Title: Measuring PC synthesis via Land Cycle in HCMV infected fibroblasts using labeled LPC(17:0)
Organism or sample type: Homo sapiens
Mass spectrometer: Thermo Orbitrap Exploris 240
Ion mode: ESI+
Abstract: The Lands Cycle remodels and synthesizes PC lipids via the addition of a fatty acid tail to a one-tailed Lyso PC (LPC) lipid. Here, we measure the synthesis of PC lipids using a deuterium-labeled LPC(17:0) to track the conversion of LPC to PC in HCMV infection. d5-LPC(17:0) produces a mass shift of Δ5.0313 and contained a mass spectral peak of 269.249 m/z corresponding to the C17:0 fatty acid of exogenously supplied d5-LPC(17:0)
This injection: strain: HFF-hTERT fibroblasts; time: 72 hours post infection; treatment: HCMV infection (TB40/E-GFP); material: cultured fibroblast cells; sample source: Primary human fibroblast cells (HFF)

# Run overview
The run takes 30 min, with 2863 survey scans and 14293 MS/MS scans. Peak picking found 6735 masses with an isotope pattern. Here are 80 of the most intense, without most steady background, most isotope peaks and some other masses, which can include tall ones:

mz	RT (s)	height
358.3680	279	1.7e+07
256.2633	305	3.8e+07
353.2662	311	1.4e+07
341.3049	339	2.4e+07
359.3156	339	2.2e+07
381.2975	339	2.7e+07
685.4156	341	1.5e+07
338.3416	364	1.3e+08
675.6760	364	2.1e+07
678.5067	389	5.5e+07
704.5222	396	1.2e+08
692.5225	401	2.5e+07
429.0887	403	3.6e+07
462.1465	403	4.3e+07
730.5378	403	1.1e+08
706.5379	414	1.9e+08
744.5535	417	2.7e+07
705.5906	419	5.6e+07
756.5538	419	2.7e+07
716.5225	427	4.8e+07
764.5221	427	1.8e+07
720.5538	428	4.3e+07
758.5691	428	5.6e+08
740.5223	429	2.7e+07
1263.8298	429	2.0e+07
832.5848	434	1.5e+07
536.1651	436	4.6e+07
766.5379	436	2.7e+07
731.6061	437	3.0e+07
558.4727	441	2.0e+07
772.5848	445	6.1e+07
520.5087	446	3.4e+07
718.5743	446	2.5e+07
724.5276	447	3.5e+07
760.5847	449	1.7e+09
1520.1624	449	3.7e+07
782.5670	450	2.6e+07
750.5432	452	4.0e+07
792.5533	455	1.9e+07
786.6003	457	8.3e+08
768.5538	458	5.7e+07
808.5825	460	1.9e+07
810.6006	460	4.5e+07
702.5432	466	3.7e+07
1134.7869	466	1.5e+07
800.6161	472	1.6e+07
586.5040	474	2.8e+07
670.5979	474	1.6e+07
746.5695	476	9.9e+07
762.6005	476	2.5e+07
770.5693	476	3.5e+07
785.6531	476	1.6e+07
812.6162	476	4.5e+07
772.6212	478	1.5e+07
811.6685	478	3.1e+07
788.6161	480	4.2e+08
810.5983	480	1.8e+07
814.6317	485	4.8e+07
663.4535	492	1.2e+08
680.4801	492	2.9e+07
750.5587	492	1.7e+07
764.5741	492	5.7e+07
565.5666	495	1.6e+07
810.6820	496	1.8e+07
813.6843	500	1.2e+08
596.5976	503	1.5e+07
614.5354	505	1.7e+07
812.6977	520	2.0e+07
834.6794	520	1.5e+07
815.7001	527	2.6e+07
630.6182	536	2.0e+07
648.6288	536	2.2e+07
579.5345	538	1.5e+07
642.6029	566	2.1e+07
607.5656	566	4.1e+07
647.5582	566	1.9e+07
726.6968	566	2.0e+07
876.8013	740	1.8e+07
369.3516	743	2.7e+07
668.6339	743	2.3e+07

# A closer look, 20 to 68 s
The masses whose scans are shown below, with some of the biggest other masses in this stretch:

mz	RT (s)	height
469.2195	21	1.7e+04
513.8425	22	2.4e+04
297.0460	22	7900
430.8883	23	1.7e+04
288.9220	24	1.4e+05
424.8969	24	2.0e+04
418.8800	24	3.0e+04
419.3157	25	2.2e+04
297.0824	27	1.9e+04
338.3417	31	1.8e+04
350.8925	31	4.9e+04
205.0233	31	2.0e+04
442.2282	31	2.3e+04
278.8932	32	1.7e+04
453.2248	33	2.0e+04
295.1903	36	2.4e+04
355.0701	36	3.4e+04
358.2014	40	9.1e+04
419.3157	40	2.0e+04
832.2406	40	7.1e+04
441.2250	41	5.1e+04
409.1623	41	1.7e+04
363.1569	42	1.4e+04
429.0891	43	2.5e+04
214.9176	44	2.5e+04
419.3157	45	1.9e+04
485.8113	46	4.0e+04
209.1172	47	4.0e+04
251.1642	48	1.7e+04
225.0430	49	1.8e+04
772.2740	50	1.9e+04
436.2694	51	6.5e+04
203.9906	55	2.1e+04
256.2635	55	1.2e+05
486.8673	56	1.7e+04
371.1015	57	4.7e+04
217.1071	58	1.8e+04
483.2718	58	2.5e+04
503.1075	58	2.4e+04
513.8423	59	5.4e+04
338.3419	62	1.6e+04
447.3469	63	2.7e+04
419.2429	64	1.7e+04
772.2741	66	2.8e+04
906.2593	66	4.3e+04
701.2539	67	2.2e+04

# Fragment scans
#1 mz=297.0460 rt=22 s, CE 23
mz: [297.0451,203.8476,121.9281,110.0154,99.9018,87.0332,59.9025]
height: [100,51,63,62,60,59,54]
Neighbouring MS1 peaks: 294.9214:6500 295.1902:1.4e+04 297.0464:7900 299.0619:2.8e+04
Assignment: Likely inorganic or metal-containing ion.

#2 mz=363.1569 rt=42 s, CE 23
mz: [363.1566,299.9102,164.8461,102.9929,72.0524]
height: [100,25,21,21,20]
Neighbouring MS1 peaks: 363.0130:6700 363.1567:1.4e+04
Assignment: Best ion formula, uncertain: C21H24NaO4+. This ion alone may not settle the call.

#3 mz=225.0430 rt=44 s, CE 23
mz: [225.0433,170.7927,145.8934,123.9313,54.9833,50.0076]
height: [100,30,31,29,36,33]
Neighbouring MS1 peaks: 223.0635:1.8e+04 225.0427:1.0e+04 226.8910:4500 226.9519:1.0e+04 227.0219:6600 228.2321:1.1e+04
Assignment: Likely inorganic or metal-containing ion.

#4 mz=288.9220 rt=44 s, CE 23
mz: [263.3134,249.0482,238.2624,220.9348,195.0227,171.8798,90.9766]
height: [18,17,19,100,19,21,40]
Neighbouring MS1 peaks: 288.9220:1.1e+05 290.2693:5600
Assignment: Likely inorganic or metal-containing ion. This scan alone may not settle the call.

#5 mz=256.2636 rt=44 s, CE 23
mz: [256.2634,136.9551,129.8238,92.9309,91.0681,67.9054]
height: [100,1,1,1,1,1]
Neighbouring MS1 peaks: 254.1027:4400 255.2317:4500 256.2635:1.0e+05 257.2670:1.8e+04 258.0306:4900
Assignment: Best ion formula, uncertain: C16H34NO+.

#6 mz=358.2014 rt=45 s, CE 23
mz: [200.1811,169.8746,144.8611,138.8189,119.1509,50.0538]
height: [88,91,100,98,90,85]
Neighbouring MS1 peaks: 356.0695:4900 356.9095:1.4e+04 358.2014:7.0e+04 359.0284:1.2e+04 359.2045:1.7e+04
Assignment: Best ion formula, uncertain: C21H28NO4+. This scan alone may not settle the call. Much of the strong signal is not assigned to this ion.

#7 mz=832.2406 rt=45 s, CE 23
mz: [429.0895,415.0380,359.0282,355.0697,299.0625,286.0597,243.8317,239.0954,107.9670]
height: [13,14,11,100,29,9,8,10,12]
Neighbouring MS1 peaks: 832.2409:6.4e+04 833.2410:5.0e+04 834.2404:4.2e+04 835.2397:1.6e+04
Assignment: Likely siloxane background ion.

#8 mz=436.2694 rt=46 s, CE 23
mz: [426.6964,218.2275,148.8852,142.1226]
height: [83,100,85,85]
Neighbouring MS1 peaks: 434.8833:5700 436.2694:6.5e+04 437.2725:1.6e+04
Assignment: Best ion formula, uncertain: C24H38NO6+. This scan alone may not settle the call. Much of the strong signal is not assigned to this ion.

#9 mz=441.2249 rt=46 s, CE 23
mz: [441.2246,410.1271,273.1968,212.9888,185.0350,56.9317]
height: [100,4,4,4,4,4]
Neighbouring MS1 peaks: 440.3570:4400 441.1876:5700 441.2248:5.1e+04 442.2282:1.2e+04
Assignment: Best ion formula, uncertain: C24H34NaO6+. This ion alone may not settle the call.

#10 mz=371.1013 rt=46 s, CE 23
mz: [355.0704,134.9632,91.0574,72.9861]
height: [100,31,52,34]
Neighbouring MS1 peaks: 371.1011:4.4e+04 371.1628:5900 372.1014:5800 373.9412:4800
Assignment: Likely siloxane background ion. This scan alone may not settle the call.

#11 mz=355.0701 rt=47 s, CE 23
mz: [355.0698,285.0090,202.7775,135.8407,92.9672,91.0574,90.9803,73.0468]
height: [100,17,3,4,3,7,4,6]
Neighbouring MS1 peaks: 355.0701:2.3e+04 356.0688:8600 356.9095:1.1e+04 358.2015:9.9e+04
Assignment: Likely siloxane background ion.

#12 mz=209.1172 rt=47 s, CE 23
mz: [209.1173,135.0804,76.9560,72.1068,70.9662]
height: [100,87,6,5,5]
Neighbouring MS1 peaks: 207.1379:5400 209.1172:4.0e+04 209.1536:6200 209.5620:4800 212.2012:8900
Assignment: C12H17O3+; most likely C12H16O3 as [M+H]+. No structure assigned.
Peak assignments: 209.1173 = precursor; 135.0804 = C9H11O+ loss of C3H6O2

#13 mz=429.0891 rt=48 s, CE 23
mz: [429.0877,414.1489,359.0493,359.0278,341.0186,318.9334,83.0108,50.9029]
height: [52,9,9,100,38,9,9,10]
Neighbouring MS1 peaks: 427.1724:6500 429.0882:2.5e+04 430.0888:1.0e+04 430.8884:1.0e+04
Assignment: Likely siloxane background ion.

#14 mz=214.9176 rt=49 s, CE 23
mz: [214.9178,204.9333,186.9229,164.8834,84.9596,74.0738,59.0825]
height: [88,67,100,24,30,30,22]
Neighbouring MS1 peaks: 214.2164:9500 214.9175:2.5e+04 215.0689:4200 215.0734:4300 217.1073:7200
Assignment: Likely inorganic or metal-containing ion.

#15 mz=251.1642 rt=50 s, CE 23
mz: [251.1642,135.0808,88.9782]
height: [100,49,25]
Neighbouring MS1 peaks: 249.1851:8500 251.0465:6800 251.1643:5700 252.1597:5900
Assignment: Best ion formula, uncertain: C15H23O3+. This scan alone may not settle the call. The spectrum may be mixed.
Peak assignments: 251.1642 = precursor; 135.0808 = C9H11O+ loss of C6H12O2

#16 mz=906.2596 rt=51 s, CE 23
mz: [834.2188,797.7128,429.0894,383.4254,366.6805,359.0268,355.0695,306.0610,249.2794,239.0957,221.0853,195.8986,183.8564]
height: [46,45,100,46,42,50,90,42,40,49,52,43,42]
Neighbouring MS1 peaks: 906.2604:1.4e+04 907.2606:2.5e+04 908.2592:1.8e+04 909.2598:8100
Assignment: Likely siloxane background ion. This scan alone may not settle the call.

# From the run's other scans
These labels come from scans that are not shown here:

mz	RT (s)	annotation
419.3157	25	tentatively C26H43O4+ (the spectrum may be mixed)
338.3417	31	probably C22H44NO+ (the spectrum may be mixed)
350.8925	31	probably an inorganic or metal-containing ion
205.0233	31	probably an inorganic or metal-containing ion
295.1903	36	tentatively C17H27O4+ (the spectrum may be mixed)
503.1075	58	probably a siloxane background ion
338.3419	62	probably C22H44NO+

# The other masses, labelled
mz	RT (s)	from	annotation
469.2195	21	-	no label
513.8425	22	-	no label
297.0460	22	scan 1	probably an inorganic or metal-containing ion
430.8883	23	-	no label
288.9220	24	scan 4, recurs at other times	probably an inorganic or metal-containing ion (perhaps background, or a peak's tail)
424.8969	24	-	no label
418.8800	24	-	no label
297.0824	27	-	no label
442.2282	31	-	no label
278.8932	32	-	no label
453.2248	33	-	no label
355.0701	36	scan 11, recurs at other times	probably a siloxane background ion (perhaps background, or a peak's tail)
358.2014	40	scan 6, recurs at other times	tentatively C21H28NO4+ (the spectrum may be mixed) (perhaps background, or a peak's tail)
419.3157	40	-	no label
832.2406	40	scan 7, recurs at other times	probably a siloxane background ion (perhaps background, or a peak's tail)
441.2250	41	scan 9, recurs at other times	tentatively C24H34NaO6+ (perhaps background, or a peak's tail)
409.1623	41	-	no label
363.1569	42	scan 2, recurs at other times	tentatively C21H24NaO4+ (perhaps background, or a peak's tail)
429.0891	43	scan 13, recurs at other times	probably a siloxane background ion (perhaps background, or a peak's tail)
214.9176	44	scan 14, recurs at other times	probably an inorganic or metal-containing ion (perhaps background, or a peak's tail)
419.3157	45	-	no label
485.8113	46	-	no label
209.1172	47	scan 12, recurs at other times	probably C12H16O3 [M+H]+ (perhaps background, or a peak's tail)
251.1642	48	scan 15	tentatively C15H23O3+ (the spectrum may be mixed)
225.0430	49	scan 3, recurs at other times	probably an inorganic or metal-containing ion (perhaps background, or a peak's tail)
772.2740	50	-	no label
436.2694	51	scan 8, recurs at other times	tentatively C24H38NO6+ (the spectrum may be mixed) (perhaps background, or a peak's tail)
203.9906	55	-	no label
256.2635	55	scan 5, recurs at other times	tentatively C16H34NO+ (perhaps background, or a peak's tail)
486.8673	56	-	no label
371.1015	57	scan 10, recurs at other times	probably a siloxane background ion (perhaps background, or a peak's tail)
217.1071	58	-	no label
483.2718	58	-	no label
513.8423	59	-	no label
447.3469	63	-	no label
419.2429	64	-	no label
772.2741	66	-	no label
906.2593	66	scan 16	probably a siloxane background ion
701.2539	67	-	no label